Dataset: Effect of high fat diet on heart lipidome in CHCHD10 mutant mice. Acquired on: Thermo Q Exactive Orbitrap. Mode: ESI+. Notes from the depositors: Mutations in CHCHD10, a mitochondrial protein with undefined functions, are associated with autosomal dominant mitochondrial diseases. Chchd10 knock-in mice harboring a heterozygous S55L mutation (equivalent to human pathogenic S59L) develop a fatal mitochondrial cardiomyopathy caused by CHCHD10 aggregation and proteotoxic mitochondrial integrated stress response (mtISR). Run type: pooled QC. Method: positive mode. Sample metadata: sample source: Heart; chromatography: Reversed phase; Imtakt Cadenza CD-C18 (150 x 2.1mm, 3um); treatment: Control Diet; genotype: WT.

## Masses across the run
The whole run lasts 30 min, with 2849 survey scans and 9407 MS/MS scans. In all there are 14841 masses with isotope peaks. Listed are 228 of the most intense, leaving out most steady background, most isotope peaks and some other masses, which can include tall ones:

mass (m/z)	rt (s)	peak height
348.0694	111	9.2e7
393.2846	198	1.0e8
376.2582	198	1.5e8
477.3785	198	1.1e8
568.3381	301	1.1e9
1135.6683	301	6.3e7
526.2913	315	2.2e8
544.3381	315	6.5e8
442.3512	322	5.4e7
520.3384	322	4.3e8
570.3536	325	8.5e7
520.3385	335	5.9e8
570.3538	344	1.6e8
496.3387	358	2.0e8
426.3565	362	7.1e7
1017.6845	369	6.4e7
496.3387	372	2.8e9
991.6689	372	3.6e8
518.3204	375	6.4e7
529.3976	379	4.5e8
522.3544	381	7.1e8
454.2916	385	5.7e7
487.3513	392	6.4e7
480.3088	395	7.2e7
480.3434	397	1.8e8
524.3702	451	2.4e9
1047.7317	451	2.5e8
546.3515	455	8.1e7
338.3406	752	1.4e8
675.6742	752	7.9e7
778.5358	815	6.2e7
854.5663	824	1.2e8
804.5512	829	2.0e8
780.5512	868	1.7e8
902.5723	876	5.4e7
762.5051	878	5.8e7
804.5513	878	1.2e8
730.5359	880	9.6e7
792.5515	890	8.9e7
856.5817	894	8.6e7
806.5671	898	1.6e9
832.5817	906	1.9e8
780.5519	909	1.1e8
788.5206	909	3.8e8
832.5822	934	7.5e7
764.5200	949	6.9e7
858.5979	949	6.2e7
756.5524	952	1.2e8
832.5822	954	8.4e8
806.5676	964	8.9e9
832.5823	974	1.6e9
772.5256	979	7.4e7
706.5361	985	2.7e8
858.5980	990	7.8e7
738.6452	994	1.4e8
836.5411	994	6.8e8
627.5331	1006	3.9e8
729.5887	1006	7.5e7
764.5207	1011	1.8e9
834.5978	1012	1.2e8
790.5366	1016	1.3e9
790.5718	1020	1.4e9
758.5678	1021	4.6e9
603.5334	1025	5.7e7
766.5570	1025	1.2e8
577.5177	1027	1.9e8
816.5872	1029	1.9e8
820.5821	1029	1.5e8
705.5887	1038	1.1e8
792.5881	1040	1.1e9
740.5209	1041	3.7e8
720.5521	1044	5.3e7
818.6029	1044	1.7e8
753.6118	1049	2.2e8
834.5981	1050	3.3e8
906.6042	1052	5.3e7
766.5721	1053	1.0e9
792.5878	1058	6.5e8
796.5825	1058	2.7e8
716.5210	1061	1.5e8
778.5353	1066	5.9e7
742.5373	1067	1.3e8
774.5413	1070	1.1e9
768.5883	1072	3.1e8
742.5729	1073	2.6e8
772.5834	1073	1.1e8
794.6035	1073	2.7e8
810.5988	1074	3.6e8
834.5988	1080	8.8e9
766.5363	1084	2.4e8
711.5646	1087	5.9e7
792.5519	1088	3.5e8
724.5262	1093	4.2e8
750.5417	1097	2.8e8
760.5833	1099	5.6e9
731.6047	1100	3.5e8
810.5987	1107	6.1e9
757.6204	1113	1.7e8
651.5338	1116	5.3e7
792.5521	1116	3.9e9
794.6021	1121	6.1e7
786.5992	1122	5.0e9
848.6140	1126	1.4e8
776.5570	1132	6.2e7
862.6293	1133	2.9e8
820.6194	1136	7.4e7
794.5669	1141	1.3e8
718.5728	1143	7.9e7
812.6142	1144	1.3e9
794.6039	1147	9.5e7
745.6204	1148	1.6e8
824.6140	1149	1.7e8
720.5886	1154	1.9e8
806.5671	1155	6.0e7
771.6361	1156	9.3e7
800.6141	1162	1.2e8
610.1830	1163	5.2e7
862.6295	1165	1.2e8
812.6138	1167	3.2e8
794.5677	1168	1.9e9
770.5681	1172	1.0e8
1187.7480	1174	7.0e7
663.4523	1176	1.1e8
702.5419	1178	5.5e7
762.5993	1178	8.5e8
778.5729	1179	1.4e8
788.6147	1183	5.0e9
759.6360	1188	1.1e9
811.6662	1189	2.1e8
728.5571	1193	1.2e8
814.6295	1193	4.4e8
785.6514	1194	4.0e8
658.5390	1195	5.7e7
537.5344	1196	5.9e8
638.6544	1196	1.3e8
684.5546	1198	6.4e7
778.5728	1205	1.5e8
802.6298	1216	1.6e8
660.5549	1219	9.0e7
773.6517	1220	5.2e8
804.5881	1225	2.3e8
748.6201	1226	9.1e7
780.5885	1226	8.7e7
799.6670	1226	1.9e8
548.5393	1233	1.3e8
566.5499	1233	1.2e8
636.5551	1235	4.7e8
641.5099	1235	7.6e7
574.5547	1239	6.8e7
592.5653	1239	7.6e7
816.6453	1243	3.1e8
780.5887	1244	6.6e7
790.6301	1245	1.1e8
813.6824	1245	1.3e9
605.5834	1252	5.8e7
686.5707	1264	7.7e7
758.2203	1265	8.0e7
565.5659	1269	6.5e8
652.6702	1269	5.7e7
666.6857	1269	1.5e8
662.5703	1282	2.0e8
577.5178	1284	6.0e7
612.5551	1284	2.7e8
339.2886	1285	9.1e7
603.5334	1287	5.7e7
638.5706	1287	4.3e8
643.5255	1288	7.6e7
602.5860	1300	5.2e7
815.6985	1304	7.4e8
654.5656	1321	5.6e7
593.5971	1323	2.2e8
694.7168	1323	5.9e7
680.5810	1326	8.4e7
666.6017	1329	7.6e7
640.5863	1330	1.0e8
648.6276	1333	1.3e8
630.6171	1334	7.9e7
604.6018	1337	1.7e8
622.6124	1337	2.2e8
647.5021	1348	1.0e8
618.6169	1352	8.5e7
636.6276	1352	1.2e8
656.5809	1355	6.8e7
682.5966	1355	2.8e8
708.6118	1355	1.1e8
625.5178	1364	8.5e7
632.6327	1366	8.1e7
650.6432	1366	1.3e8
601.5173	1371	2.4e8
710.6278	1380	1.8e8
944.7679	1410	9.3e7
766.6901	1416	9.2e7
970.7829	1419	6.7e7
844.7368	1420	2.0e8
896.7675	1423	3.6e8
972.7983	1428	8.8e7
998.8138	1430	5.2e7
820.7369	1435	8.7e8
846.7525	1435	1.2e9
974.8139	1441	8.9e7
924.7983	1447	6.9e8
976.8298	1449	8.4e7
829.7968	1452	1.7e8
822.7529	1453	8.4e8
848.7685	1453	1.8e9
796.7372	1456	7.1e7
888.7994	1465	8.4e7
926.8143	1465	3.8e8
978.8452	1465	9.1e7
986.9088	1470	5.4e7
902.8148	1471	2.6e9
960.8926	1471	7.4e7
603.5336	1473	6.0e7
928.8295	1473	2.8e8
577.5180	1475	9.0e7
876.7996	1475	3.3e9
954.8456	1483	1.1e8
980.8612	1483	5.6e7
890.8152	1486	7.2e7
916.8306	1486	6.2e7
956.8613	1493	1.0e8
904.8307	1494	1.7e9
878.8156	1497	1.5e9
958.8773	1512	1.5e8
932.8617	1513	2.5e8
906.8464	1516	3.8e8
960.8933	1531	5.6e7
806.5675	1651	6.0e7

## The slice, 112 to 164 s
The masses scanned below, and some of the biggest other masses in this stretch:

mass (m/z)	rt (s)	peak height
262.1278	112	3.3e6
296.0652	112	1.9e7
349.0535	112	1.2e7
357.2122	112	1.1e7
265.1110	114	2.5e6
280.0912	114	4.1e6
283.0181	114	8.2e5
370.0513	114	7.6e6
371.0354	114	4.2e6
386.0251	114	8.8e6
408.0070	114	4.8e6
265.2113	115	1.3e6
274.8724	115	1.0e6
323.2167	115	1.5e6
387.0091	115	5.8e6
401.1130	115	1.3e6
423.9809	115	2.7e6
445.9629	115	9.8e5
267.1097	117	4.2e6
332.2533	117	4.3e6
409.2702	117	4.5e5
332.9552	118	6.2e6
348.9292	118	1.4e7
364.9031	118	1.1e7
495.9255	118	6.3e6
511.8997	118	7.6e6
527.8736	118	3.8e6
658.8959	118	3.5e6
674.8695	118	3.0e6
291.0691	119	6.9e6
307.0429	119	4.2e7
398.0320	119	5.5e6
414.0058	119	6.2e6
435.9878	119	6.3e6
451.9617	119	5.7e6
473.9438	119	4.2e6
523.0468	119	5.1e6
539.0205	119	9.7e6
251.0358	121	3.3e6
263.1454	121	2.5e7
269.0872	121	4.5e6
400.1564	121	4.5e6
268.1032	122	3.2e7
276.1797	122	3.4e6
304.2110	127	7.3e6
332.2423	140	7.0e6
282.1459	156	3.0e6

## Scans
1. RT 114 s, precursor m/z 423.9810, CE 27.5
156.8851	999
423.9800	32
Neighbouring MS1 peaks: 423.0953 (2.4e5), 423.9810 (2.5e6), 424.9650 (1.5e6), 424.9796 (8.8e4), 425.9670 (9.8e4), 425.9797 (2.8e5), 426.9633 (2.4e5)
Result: Reads as inorganic or metal-containing ion.

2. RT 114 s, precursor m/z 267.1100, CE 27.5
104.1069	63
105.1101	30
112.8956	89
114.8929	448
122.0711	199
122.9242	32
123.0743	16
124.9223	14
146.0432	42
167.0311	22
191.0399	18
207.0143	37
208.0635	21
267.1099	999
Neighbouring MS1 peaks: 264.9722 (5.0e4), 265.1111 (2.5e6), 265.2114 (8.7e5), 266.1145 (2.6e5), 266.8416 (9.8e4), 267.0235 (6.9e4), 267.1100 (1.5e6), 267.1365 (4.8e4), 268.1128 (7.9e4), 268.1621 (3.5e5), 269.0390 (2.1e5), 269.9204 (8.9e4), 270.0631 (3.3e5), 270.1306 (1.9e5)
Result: Low-mass fragments fit 122.0711 C6H8N3+, 104.1069 C5H14NO+. No formula scored well. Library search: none.

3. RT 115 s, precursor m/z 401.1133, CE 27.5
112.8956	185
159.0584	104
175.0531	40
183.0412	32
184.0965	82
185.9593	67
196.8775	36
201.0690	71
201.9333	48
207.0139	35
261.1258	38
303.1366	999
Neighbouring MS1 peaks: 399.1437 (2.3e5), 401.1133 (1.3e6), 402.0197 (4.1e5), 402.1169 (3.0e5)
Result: [M+H]+ of C13H25N2O8PS; best candidate, uncertain: S-acetylphosphopantotheine, CC(=O)SCCNC(=O)CCNC(=O)C(O)C(C)(C)COP(=O)(O)O. Class: Carboxylic acids and derivatives.
Possible structures for C13H25N2O8PS [M+H]+ (probability): S-acetylphosphopantotheine, CC(=O)SCCNC(=O)CCNC(=O)C(O)C(C)(C)COP(=O)(O)O 0.63 | none of these 0.37
Assigned peaks: 303.1366 C13H23N2O4S+ | 201.0690 C8H13N2O2S+ | 184.0965 C9H14NO3+ | 159.0584 C6H11N2OS+

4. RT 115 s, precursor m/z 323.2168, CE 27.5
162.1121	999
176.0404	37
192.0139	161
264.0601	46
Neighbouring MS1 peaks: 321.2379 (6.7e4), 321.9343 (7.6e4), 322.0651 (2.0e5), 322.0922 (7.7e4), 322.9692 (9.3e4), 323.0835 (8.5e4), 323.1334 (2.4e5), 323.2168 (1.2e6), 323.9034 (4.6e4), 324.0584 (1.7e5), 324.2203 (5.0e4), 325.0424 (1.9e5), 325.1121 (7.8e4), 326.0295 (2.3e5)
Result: Possibly a dimer of the ion at 162.1121. Low-mass fragments fit 162.1121 C7H16NO3+. Tentative formulas, best first: C14H31N2O6+ 0.46. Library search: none.

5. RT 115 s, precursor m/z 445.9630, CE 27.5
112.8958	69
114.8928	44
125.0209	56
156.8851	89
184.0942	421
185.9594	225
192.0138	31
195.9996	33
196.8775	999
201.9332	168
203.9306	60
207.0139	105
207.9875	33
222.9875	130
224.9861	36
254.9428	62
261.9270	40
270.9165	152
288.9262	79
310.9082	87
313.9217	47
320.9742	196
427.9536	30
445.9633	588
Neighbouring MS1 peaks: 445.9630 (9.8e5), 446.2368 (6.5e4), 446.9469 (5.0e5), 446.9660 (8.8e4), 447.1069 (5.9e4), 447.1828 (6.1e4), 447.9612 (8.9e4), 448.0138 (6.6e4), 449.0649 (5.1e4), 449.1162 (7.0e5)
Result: Reads as inorganic or metal-containing ion.

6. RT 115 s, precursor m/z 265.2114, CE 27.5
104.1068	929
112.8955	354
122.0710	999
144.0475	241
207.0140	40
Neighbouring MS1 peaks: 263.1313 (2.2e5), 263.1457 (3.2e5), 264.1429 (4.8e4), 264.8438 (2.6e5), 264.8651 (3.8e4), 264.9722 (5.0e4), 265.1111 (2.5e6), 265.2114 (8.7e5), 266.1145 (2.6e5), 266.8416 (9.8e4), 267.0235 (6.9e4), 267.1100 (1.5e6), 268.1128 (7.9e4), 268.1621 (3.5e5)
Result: Low-mass fragments fit 122.0710 C6H8N3+, 104.1068 C5H14NO+. Commonly read as 104.1068 (choline), though other structures fit. No formula scored well. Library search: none. The spectrum may be mixed.

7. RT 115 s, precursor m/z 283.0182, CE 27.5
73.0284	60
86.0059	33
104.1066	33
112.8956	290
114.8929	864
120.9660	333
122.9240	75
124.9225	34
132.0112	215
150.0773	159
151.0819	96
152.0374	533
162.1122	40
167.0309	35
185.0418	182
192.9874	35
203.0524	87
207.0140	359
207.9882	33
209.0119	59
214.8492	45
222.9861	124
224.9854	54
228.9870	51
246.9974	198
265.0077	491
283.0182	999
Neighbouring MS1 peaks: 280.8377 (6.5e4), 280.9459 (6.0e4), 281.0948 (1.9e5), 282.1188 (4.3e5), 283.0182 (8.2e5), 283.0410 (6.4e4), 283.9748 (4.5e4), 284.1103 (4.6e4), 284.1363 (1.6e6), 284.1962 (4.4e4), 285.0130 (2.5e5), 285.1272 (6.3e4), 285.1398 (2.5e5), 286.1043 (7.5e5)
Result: Ion formula C6H13NaO9P+; adduct and structure open.

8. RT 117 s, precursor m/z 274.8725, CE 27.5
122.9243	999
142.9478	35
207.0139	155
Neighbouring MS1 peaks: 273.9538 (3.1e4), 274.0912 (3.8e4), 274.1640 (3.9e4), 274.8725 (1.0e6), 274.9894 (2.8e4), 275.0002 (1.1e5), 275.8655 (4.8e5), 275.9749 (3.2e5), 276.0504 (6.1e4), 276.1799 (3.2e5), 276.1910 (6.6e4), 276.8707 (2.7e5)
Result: Reads as inorganic or metal-containing ion.

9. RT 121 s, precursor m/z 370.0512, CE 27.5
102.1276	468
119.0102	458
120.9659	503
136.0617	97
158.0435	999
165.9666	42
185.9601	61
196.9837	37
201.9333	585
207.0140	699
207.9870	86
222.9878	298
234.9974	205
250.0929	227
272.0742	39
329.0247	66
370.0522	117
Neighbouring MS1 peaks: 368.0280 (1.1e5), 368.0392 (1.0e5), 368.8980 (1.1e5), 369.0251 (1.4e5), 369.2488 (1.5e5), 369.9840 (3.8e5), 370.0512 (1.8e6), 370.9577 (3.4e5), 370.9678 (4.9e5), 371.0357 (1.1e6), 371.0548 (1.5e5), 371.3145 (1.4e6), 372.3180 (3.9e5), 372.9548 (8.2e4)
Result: [M+Na]+ of C10H14N5O7P; best candidate, uncertain: adenosine 5'-monophosphate, Nc1ncnc2c1ncn2C1OC(COP(=O)(O)O)C(O)C1O.
Possible structures for C10H14N5O7P [M+Na]+ (probability): adenosine 5'-monophosphate, Nc1ncnc2c1ncn2C1OC(COP(=O)(O)O)C(O)C1O 0.52 | Alpha-adenosine monophosphate, Nc1ncnc2ncn(C3OC(COP(=O)(O)O)C(O)C3O)c12 0.05 | 3'-AMP, Nc1ncnc2c1ncn2C1OC(CO)C(OP(=O)(O)O)C1O 0.04 | 7-(5-O-phosphono-ribofuranosyl)-7H-purin-2-amine, N=c1nc2ncn(C3OC(COP(=O)(O)O)C(O)C3O)c2c[nH]1 0.03 | none of these 0.36
Assigned peaks: 370.0522 C10H14N5NaO7P+ (precursor) | 329.0247 C8H11N4NaO7P+ | 165.9666 C4H2NNaO3P+ | 158.0435 C5H5N5Na+ | 136.0617 C5H6N5+ | 119.0102 C5H4NaO2+

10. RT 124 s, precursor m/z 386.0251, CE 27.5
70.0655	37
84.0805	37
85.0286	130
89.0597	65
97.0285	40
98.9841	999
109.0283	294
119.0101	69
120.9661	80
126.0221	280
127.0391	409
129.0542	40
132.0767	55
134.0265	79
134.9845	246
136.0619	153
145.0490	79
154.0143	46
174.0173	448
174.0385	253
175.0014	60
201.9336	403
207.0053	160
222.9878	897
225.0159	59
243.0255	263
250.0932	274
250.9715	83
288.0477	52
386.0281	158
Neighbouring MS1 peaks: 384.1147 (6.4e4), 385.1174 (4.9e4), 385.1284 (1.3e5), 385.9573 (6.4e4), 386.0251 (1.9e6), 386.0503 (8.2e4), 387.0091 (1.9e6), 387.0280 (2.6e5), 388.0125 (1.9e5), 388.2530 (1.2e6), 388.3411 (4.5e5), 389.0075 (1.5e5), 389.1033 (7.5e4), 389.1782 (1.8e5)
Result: Comes out with scan 9, and together they fit one molecule, C10H14N5O7P, as [M+Na]+ there and [M+K]+ here. So this ion is probably C10H14KN5O7P+.
Assigned peaks: 386.0281 C10H14KN5O7P+ (precursor) | 250.9715 C5H9KO7P+ | 136.0619 C5H6N5+ | 132.0767 C4H10N3O2+ | 127.0391 C6H7O3+ | 109.0283 C6H5O2+ | 89.0597 C4H9O2+ | 85.0286 C4H5O2+

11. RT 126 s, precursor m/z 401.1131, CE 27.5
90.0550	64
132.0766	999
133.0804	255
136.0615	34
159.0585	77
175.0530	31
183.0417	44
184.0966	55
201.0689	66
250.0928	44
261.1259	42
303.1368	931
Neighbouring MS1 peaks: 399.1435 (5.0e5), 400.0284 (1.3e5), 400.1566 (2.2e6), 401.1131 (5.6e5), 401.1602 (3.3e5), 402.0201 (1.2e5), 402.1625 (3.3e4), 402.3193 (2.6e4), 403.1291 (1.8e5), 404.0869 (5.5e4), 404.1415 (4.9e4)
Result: Ion formula C13H26N2O8PS+; adduct and structure open. A better scan would help confirm this.

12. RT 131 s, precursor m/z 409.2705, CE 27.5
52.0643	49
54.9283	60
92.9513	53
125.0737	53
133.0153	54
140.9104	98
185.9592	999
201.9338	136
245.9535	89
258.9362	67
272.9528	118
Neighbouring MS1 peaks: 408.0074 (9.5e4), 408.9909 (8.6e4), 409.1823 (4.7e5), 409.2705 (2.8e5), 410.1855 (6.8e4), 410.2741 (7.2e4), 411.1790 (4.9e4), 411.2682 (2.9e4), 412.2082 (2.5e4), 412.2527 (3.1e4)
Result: Ion formula C22H42KO4+; adduct and structure open. This ion alone may not settle the call. The spectrum may be mixed.

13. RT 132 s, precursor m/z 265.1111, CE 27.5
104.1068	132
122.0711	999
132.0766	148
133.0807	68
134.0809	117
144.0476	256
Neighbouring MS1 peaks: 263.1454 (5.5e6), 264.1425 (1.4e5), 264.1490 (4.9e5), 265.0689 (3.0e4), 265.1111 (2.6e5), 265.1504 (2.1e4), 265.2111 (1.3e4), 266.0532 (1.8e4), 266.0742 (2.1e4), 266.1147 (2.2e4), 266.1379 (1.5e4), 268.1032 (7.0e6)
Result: Ion formula C12H17N4OS+; adduct and structure open. Class: Diazines.
Assigned peaks: 144.0476 C6H10NOS+ | 122.0711 C6H8N3+

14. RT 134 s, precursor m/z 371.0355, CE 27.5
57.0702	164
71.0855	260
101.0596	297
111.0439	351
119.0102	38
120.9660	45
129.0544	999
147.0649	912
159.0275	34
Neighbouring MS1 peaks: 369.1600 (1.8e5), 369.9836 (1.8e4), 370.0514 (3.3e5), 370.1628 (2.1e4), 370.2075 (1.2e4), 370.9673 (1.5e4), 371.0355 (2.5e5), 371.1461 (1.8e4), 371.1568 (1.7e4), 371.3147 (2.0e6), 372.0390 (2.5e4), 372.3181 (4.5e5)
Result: Probably not a sample metabolite as such: magnesium adduct ion, MgC15H11N2O8+. The spectrum may be mixed.

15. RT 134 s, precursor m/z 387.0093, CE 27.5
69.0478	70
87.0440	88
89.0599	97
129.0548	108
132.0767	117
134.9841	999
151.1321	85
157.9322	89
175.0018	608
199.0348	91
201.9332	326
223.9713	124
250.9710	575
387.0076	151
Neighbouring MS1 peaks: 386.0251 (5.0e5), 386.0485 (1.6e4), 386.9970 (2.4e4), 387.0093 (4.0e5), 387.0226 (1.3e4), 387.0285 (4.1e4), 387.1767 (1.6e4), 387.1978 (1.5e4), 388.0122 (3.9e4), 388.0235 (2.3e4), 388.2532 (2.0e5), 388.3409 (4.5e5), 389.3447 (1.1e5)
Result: [M+K]+ of C10H13N4O8P; best candidate, uncertain: Inosine-5'-monophosphate, O=c1nc[nH]c2c1ncn2C1OC(COP(=O)(O)O)C(O)C1O. Class: Purine nucleotides.
Possible structures for C10H13N4O8P [M+K]+ (probability): Inosine-5'-monophosphate, O=c1nc[nH]c2c1ncn2C1OC(COP(=O)(O)O)C(O)C1O 0.64 | none of these 0.36
Assigned peaks: 387.0076 C10H13KN4O8P+ (precursor) | 250.9710 C5H9KO7P+ | 223.9713 C3H8KNO6P+ | 199.0348 C7H7N2O5+ | 132.0767 C4H10N3O2+ | 129.0548 C6H9O3+ | 89.0599 C4H9O2+ | 87.0440 C4H7O2+

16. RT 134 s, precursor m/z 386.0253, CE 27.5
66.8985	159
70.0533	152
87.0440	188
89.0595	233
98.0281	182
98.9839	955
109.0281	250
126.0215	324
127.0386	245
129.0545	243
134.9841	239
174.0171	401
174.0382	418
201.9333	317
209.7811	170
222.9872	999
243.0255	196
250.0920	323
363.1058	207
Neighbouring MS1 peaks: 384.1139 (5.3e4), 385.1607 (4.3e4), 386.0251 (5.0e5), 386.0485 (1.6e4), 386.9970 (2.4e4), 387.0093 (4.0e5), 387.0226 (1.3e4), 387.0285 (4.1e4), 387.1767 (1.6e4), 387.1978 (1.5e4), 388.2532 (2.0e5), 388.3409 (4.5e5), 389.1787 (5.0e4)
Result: This mass peaks at the same time as that of scan 9, and the two masses fit one molecule, C10H14N5O7P, as [M+Na]+ there and [M+K]+ here. So this ion is probably C10H14KN5O7P+.
Assigned peaks: 129.0545 C6H9O3+ | 109.0281 C6H5O2+ | 89.0595 C4H9O2+ | 87.0440 C4H7O2+

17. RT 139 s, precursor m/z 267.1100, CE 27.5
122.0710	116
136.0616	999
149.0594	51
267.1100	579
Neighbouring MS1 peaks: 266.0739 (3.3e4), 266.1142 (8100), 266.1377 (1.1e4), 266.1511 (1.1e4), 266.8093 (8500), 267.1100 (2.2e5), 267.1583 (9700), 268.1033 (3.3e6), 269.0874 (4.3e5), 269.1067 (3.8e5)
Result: Low-mass fragments fit 136.0616 C5H6N5+, 122.0710 C6H8N3+. Commonly read as 136.0616 (protonated adenine), though other structures fit. No formula scored well. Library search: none.

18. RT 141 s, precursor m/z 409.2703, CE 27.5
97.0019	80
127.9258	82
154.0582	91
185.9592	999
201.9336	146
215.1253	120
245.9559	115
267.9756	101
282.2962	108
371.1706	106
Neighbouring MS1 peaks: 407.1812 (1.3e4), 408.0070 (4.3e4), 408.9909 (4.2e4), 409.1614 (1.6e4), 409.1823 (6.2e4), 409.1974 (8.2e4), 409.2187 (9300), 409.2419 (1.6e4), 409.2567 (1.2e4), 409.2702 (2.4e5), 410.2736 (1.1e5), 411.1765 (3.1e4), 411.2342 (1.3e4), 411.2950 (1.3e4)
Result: Ion formula C22H42KO4+; adduct and structure open. This ion alone may not settle the call. The spectrum may be mixed.

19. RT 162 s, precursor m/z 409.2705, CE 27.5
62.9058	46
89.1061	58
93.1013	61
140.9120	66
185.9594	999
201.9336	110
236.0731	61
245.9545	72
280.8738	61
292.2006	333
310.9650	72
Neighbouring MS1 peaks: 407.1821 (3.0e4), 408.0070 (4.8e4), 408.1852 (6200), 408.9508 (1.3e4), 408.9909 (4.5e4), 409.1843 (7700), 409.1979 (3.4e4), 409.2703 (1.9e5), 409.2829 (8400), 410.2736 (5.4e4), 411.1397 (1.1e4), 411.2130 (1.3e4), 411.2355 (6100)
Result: Ion formula C22H42KO4+; adduct and structure open. This ion alone may not settle the call. Some main peaks are unassigned, so the spectrum may be mixed.

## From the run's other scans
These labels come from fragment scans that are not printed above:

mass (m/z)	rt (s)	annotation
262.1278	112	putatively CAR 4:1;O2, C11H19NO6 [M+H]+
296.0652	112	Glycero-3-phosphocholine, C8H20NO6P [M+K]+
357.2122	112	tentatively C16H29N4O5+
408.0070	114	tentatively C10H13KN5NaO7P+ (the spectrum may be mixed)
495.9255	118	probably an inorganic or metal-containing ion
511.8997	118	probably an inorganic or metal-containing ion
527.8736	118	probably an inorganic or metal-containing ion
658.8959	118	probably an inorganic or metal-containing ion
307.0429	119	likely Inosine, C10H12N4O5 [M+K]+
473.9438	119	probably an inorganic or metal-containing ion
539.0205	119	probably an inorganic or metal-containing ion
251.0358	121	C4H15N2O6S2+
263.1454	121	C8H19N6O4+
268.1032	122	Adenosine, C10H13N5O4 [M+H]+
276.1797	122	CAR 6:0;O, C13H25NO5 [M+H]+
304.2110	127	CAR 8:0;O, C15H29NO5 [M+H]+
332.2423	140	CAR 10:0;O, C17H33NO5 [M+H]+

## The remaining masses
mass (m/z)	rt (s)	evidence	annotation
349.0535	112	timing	probably [M+H]+ of the molecule that gives 387.0091 (tentatively Inosine-5'-monophosphate)
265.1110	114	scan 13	C12H17N4OS+
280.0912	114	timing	probably [M+Na]+ of the molecule that gives 296.0652 (Glycero-3-phosphocholine)
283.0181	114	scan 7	probably C6H13NaO9P+
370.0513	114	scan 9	tentatively adenosine 5'-monophosphate, C10H14N5O7P [M+Na]+
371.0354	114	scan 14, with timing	probably [M+Na]+ of the molecule that gives 387.0091 (tentatively Inosine-5'-monophosphate)
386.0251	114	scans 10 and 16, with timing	probably [M+K]+ of the molecule that gives 370.0513 (tentatively adenosine 5'-monophosphate)
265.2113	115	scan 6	unassigned
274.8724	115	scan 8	probably an inorganic or metal-containing ion
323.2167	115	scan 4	unassigned
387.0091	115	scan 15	tentatively Inosine-5'-monophosphate, C10H13N4O8P [M+K]+
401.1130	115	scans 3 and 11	tentatively S-acetylphosphopantotheine, C13H25N2O8PS [M+H]+
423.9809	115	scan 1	probably an inorganic or metal-containing ion
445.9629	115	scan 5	probably an inorganic or metal-containing ion
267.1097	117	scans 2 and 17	unassigned
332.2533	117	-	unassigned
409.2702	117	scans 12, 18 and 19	probably C22H42KO4+ (the spectrum may be mixed)
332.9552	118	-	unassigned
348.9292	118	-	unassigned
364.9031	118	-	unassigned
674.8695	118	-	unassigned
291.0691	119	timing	probably [M+Na]+ of the molecule that gives 307.0429 (likely Inosine)
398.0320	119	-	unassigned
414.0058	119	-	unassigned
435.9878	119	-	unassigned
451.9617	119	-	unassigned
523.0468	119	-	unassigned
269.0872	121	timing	probably [M+H]+ of the molecule that gives 307.0429 (likely Inosine)
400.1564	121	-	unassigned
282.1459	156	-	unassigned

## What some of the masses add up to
- At 112 s, 2 masses probably come from one molecule, Glycero-3-phosphocholine (C8H20NO6P): 296.0652 [M+K]+ and 280.0912 [M+Na]+.
- At 114 s, 2 masses probably come from one molecule, tentatively adenosine 5'-monophosphate (C10H14N5O7P): 370.0513 [M+Na]+ and 386.0251 [M+K]+.
- At 115 s, 3 masses probably come from one molecule, tentatively Inosine-5'-monophosphate (C10H13N4O8P): 387.0091 [M+K]+, 349.0535 [M+H]+ and 371.0354 [M+Na]+.
- At 119 s, 3 masses probably come from one molecule, likely Inosine (C10H12N4O5): 307.0429 [M+K]+, 269.0872 [M+H]+ and 291.0691 [M+Na]+.